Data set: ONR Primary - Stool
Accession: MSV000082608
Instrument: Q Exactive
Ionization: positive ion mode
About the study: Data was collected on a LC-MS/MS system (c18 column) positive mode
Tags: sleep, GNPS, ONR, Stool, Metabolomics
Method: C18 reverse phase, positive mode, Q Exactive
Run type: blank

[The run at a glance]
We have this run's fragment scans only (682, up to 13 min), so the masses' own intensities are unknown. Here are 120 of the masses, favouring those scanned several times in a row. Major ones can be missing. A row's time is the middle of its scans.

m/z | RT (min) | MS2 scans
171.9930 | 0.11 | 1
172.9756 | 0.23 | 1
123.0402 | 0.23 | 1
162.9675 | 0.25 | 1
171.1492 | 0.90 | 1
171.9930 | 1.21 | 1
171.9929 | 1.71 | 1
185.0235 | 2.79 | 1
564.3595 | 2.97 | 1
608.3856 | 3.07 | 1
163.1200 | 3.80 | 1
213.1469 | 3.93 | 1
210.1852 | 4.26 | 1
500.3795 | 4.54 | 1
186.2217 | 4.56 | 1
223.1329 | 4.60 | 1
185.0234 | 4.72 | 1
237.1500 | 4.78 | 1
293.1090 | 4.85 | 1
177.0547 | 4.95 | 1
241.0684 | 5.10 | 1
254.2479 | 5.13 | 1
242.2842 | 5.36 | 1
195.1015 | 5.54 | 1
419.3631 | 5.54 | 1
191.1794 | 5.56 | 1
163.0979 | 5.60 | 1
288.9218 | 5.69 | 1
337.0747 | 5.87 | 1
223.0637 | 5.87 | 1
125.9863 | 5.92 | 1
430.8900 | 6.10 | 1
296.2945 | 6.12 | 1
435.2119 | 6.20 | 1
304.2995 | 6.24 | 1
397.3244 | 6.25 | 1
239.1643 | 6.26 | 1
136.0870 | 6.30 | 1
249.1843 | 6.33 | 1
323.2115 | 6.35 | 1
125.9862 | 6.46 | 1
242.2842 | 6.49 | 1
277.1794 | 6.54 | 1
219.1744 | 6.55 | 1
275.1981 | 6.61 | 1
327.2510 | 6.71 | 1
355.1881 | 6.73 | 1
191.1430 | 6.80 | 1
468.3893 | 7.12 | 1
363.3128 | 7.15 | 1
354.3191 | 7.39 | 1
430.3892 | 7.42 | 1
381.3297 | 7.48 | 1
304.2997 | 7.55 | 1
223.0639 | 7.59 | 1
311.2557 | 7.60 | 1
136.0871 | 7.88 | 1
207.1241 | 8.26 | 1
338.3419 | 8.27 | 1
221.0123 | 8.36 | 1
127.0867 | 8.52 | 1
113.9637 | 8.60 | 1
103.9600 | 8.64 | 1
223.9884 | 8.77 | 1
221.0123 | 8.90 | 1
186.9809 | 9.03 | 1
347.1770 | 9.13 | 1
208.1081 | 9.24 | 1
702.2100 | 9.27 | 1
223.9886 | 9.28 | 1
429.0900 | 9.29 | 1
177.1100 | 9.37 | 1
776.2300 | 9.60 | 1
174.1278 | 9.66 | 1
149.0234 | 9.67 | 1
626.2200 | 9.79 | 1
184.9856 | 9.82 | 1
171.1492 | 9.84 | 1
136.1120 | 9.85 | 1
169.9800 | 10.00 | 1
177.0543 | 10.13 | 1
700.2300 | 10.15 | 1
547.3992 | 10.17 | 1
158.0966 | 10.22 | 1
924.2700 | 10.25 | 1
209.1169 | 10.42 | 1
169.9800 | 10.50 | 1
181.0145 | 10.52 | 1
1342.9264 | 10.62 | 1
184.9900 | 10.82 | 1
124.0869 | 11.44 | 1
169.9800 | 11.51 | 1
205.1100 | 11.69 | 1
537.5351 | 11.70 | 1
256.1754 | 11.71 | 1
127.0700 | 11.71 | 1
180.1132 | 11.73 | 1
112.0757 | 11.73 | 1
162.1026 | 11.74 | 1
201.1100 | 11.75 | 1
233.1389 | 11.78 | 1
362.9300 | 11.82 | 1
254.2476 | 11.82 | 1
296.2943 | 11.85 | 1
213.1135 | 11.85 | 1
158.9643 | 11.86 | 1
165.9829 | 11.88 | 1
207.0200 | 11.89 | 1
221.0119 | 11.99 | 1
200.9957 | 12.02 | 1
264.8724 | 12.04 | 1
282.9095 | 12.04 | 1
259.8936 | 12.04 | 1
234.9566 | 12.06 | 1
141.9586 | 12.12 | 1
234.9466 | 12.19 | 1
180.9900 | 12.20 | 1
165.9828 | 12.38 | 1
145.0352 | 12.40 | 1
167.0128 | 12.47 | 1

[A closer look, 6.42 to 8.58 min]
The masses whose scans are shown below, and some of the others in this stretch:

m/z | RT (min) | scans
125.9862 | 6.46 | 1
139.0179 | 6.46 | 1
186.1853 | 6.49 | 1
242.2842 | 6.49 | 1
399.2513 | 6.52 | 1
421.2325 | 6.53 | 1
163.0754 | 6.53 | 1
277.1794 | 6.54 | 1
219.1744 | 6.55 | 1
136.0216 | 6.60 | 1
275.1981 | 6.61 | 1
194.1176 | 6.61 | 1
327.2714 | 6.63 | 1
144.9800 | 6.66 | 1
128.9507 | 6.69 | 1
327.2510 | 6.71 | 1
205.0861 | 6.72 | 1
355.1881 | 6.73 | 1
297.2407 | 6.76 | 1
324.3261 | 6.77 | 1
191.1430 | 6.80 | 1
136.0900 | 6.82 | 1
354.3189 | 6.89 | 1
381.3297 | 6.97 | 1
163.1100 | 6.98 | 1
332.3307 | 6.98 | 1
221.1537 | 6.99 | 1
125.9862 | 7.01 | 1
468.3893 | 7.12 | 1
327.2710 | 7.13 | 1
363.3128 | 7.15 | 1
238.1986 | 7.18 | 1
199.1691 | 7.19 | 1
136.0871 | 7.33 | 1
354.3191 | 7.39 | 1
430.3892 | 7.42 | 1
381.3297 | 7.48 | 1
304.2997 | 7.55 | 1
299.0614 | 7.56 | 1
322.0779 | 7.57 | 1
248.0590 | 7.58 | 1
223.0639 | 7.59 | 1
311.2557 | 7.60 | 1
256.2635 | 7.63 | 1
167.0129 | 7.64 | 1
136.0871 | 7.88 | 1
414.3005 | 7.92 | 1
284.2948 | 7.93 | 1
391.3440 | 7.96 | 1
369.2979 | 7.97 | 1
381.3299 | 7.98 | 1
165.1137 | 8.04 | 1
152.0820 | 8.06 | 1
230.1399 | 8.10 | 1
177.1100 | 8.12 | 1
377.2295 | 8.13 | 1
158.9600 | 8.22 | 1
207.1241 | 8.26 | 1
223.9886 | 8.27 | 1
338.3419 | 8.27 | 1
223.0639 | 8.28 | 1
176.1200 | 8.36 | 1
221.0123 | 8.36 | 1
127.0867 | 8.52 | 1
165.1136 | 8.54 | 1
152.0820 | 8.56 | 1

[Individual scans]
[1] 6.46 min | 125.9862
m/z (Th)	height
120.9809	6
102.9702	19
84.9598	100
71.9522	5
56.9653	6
Probably not a sample metabolite as such: calcium adduct ion, CaC3H4NO2+. Confidence 0.65.

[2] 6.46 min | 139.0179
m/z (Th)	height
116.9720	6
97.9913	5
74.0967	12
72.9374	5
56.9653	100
Reads as inorganic or metal-containing ion. Confidence 0.80.

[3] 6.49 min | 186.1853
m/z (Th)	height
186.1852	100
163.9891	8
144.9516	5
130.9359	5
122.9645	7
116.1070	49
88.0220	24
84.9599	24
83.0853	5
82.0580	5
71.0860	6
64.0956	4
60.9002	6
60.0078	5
Composition C11H24NO+; not identified further. This scan alone may not settle the call.

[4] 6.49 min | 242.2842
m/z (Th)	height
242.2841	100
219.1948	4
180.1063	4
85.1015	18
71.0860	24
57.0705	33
Composition C16H36N+; not identified further. Confidence 1.00.
Peak formulas, by exact mass: 242.2841 precursor; 85.1015 C6H13+; 71.0860 C5H11+; 57.0705 C4H9+

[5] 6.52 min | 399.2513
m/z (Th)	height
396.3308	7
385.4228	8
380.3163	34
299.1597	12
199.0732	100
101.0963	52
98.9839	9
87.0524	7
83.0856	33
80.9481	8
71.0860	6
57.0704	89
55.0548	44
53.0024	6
[M+H]+ of C18H39O7P: Tri(butoxyethyl)phosphate, CCCCOCCOP(=O)(OCCOCCCC)OCCOCCCC. Confidence 0.94.
Structure candidates for C18H39O7P [M+H]+, most likely first: Tri(butoxyethyl)phosphate, CCCCOCCOP(=O)(OCCOCCCC)OCCOCCCC 0.94; none of these 0.06
Peak formulas, by exact mass: 199.0732 C6H16O5P+; 101.0963 C6H13O+ from *CCOCCCC; 98.9839 H4O4P+; 83.0856 C6H11+; 71.0860 C5H11+; 57.0704 C4H9+ from *CCCC; 55.0548 C4H7+; 53.0024 C3HO+

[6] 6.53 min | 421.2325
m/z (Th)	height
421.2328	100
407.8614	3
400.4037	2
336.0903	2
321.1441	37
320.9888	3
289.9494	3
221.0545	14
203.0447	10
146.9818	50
Comes out with scan 5, and the two masses fit one molecule, C18H39O7P, as [M+H]+ there and [M+Na]+ here. So this ion is probably C18H39NaO7P+.
Structure candidates for C18H39O7P [M+Na]+, most likely first: Tri(butoxyethyl)phosphate, CCCCOCCOP(=O)(OCCOCCCC)OCCOCCCC 0.17; none of these 0.83
Peak formulas, by exact mass: 421.2328 precursor; 321.1441 C12H27NaO6P+; 221.0545 C6H15NaO5P+; 203.0447 C6H13NaO4P+; 146.9818 C2H5NaO4P+

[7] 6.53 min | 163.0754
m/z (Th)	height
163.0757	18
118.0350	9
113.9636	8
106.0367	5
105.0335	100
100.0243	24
Composition C10H11O2+; not identified further. Confidence 0.98.
Peak formulas, by exact mass: 163.0757 precursor; 105.0335 C7H5O+ (loss of C3H6O)

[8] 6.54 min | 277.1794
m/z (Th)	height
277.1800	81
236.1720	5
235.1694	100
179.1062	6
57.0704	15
Tentatively (2,6-ditert-butyl-4-formylphenyl) acetate, CC(=O)Oc1c(C(C)(C)C)cc(C=O)cc1C(C)(C)C or a related isomer (C17H24O3, [M+H]+). Confidence 0.50.
Structure candidates for C17H24O3 [M+H]+, most likely first: (2,6-ditert-butyl-4-formylphenyl) acetate, CC(=O)Oc1c(C(C)(C)C)cc(C=O)cc1C(C)(C)C 0.38; (2,4-ditert-butyl-6-formylphenyl) acetate, CC(=O)Oc1c(C=O)cc(C(C)(C)C)cc1C(C)(C)C 0.05; (3,6-ditert-butyl-2-formylphenyl) acetate, CC(=O)Oc1c(C(C)(C)C)ccc(C(C)(C)C)c1C=O 0.03; CC(=O)OC=C1C=C(C(C)(C)C)C(=O)C(C(C)(C)C)=C1 0.03; none of these 0.51
Peak formulas, by exact mass: 277.1800 precursor; 235.1694 C15H23O2+ (loss of C2H2O); 179.1062 C11H15O2+ (loss of C6H10O); 57.0704 C4H9+

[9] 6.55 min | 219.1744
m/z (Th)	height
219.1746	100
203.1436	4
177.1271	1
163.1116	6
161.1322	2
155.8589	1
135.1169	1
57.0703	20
Composition C15H23O+; not identified further. Confidence 1.00.
Peak formulas, by exact mass: 219.1746 precursor; 203.1436 C14H19O+ (loss of CH4); 177.1271 C12H17O+ (loss of C3H6); 163.1116 C11H15O+ (loss of C4H8); 161.1322 C12H17+ (loss of C3H6O); 135.1169 C10H15+ (loss of C5H8O); 57.0703 C4H9+

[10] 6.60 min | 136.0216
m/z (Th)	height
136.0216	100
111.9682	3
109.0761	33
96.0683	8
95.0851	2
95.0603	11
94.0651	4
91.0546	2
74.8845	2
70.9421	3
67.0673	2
No formula scored well. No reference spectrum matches.

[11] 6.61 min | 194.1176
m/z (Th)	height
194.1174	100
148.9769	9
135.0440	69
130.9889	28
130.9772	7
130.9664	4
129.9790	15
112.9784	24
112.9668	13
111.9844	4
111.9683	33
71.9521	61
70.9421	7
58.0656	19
Ion C11H16NO2+, likely [M]+ of C11H16NO2; structure open.

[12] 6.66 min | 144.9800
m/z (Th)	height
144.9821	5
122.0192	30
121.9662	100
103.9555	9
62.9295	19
Reads as inorganic or metal-containing ion. Confidence 0.80.

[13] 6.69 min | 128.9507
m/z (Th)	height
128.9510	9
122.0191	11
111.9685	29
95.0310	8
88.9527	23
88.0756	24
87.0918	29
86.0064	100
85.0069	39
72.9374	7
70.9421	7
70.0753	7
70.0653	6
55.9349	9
Reads as inorganic or metal-containing ion. This scan alone may not settle the call. Confidence 0.78.

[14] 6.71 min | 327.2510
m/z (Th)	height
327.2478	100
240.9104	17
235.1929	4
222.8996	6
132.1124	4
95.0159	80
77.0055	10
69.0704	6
No formula scored well. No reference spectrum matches.

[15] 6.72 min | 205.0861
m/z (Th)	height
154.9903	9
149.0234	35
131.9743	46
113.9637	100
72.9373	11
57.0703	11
Composition C12H13O3+; not identified further. This scan alone may not settle the call. Much of the strong signal is not assigned to this ion.

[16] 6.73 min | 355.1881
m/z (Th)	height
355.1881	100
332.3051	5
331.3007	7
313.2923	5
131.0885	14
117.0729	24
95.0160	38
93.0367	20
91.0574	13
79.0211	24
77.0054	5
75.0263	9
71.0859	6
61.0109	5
No formula scored well. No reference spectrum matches.

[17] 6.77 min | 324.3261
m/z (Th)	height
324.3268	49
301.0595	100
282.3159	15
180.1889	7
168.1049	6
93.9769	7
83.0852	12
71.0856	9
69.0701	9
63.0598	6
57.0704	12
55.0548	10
Ion formula probably C21H42NO+. Much of the strong signal is not assigned to this ion.

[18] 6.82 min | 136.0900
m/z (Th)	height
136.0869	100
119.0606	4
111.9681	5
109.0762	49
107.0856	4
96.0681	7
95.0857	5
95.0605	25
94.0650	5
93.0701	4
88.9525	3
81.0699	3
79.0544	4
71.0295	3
Composition C7H10N3+; not identified further. Confidence 0.92.
Peak formulas, by exact mass: 136.0869 precursor; 119.0606 C7H7N2+ (loss of NH3); 109.0762 C6H9N2+ (loss of HCN); 95.0605 C5H7N2+ (loss of C2H3N); 94.0650 C6H8N+ (loss of CH2N2); 81.0699 C6H9+ (loss of CHN3); 79.0544 C6H7+ (loss of CH3N3)

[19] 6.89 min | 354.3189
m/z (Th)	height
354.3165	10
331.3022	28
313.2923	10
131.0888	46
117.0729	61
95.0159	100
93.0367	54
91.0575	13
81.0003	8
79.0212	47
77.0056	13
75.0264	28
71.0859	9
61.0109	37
No formula scored well. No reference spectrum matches.

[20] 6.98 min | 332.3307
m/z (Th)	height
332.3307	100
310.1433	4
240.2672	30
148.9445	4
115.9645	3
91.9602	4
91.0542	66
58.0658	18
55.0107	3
[M]+ of C23H42N: Benzyl-dimethyl-tetradecylammonium, CCCCCCCCCCCCCC[N+](C)(C)Cc1ccccc1, or an isomer much like it. Confidence 0.95. Class: Benzene and substituted derivatives.
Peak formulas, by exact mass: 332.3307 precursor; 91.0542 C7H7+; 58.0658 C3H8N+

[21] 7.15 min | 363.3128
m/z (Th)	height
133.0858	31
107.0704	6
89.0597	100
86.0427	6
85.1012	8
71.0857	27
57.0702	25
[M+H]+ of C20H42O5. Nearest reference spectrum 3,6,9,12-Tetraoxatetracosan-1-ol, CCCCCCCCCCCCOCCOCCOCCOCCO; the fit is partial, so an isomer is as likely. Chain, branch and double-bond positions are not determined.
Peak formulas, by exact mass: 107.0704 C4H11O3+; 85.1012 C6H13+; 71.0857 C5H11+; 57.0702 C4H9+

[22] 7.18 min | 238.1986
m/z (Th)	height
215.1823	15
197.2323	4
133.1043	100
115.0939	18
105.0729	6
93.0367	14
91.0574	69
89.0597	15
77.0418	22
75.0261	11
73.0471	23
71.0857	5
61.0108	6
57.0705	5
No formula scored well. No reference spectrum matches.

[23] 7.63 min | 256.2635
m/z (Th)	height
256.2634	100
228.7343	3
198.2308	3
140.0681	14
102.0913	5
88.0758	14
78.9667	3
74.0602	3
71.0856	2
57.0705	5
[M+H]+ of C16H33NO: Palmitamide, CCCCCCCCCCCCCCCC(N)=O, or an isomer much like it. Confidence 0.91.
Peak formulas, by exact mass: 256.2634 precursor; 102.0913 C5H12NO+; 88.0758 C4H10NO+; 74.0602 C3H8NO+; 71.0856 C5H11+; 57.0705 C4H9+

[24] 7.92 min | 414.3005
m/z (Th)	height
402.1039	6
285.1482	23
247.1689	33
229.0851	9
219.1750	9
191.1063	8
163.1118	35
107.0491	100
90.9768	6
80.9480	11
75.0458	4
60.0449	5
Ion C26H40NO3+, likely [M+NH4]+ of C26H36O3; structure open. Confidence 0.89.
Peak formulas, by exact mass: 285.1482 C18H21O3+; 247.1689 C16H23O2+; 229.0851 C14H13O3+; 219.1750 C15H23O+; 191.1063 C12H15O2+; 163.1118 C11H15O+; 107.0491 C7H7O+

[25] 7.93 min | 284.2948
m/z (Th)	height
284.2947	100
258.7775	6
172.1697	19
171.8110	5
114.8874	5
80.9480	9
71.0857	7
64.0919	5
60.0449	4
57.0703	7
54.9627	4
Ion C18H38NO+, likely [M+H]+ of C18H37NO; structure open. Confidence 0.77.
Structure candidates for C18H37NO [M+H]+, most likely first: N-(6-methylheptyl)decanamide, CCCCCCCCCC(=O)NCCCCCC(C)C 0.20; 8-methyl-N-octylnonanamide, CCCCCCCCNC(=O)CCCCCCC(C)C 0.14; N-hexadecylacetamide, CCCCCCCCCCCCCCCCNC(C)=O 0.07; none of these 0.59
Peak formulas, by exact mass: 284.2947 precursor; 172.1697 C10H22NO+; 71.0857 C5H11+; 60.0449 C2H6NO+; 57.0703 C4H9+

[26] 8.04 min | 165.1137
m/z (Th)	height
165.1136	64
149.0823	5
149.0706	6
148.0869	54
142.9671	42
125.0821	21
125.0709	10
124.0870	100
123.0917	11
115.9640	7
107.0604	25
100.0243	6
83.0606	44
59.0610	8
Composition C8H13N4+; not identified further. Confidence 1.00.
Peak formulas, by exact mass: 165.1136 precursor; 149.0823 C7H9N4+ (loss of CH4); 148.0869 C8H10N3+ (loss of NH3); 125.0821 C5H9N4+ (loss of C3H4); 124.0870 C6H10N3+ (loss of C2H3N); 123.0917 C7H11N2+ (loss of CH2N2); 107.0604 C6H7N2+ (loss of C2H6N2); 83.0606 C4H7N2+ (loss of C4H6N2); 59.0610 C2H7N2+

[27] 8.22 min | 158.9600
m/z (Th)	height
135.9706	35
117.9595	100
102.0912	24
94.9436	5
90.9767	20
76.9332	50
Reads as inorganic or metal-containing ion. Confidence 0.80.

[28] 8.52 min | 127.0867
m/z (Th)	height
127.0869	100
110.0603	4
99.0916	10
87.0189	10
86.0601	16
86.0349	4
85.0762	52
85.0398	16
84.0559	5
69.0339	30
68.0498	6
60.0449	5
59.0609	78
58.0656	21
Composition C6H11N2O+; not identified further. Confidence 1.00.
Peak formulas, by exact mass: 127.0869 precursor; 110.0603 C6H8NO+ (loss of NH3); 99.0916 C5H11N2+ (loss of CO); 86.0601 C4H8NO+ (loss of C2H3N); 85.0762 C4H9N2+ (loss of C2H2O); 85.0398 C3H5N2O+ (loss of C3H6); 69.0339 C4H5O+ (loss of C2H6N2); 68.0498 C4H6N+ (loss of C2H5NO); 60.0449 C2H6NO+ (loss of C4H5N); 59.0609 C2H7N2+ (loss of C4H4O); 58.0656 C3H8N+ (loss of C3H3NO)

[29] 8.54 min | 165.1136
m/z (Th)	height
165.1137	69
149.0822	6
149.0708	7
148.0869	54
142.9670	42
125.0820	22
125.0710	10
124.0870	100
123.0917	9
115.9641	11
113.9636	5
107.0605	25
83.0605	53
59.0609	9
Composition C8H13N4+; not identified further. Confidence 1.00.
Peak formulas, by exact mass: 165.1137 precursor; 149.0822 C7H9N4+ (loss of CH4); 148.0869 C8H10N3+ (loss of NH3); 125.0820 C5H9N4+ (loss of C3H4); 124.0870 C6H10N3+ (loss of C2H3N); 123.0917 C7H11N2+ (loss of CH2N2); 107.0605 C6H7N2+ (loss of C2H6N2); 83.0605 C4H7N2+ (loss of C4H6N2); 59.0609 C2H7N2+

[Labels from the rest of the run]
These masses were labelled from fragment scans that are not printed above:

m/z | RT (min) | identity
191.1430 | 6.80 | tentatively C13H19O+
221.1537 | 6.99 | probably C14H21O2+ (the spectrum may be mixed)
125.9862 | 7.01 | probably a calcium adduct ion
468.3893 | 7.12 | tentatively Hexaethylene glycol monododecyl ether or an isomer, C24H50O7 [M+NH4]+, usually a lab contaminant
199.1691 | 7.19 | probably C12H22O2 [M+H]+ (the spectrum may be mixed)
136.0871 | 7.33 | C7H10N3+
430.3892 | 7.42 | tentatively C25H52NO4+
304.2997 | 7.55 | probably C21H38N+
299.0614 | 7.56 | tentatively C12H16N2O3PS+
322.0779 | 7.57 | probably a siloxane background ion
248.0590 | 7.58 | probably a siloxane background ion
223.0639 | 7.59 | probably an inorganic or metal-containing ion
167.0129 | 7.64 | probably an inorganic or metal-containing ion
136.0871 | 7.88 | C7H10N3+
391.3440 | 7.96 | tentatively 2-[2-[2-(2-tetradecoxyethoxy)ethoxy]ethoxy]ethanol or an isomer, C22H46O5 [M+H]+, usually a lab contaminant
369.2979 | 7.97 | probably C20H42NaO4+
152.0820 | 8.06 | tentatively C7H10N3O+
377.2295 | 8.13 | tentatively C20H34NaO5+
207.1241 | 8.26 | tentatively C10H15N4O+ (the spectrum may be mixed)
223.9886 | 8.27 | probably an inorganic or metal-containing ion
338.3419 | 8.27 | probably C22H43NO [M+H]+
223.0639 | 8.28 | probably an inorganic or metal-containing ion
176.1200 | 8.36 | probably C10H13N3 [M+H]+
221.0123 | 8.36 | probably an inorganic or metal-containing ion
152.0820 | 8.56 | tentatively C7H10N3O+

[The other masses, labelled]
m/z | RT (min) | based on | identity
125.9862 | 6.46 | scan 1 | probably a calcium adduct ion
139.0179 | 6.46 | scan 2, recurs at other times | probably an inorganic or metal-containing ion (perhaps background, or a peak's tail)
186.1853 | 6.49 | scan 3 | probably C11H24NO+
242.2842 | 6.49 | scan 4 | C16H36N+
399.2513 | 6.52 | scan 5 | Tri(butoxyethyl)phosphate, C18H39O7P [M+H]+, usually a lab contaminant
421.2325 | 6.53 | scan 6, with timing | probably [M+Na]+ of the molecule that gives 399.2513 (Tri(butoxyethyl)phosphate), usually a lab contaminant
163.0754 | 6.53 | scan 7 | C10H11O2+
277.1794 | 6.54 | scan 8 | tentatively (2,6-ditert-butyl-4-formylphenyl) acetate or an isomer, C17H24O3 [M+H]+, usually a lab contaminant
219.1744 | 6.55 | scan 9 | C15H23O+
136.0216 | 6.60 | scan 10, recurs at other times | unknown (perhaps background, or a peak's tail)
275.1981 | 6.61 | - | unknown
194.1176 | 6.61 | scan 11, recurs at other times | probably C11H16NO2 [M]+ (perhaps background, or a peak's tail)
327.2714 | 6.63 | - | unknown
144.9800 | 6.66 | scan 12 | probably an inorganic or metal-containing ion
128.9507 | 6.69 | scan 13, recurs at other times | probably an inorganic or metal-containing ion (perhaps background, or a peak's tail)
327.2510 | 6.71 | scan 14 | unknown
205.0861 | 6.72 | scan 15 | probably C12H13O3+ (the spectrum may be mixed)
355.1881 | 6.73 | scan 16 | unknown
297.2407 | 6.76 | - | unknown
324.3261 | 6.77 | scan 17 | tentatively C21H42NO+ (the spectrum may be mixed)
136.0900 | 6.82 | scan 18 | C7H10N3+
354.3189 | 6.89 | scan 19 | unknown
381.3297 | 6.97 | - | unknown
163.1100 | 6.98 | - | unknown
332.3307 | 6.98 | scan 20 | Benzyl-dimethyl-tetradecylammonium or an isomer, C23H42N [M]+, usually a lab contaminant
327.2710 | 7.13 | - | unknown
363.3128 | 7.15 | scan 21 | tentatively 3,6,9,12-Tetraoxatetracosan-1-ol or an isomer, C20H42O5 [M+H]+, usually a lab contaminant
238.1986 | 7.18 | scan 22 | unknown
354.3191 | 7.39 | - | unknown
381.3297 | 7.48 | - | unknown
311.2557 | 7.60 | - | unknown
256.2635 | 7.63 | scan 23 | Palmitamide or an isomer, C16H33NO [M+H]+, usually a lab contaminant
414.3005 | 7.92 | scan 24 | probably C26H36O3 [M+NH4]+
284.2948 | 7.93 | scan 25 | probably C18H37NO [M+H]+
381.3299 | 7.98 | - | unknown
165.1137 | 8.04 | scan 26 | C8H13N4+
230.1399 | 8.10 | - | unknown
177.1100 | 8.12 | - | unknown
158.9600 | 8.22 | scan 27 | probably an inorganic or metal-containing ion
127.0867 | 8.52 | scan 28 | C6H11N2O+
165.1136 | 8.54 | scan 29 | C8H13N4+

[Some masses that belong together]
- At 6.52 min, 2 masses probably come from one molecule, Tri(butoxyethyl)phosphate (C18H39O7P), usually a lab contaminant: 399.2513 [M+H]+ and 421.2325 [M+Na]+.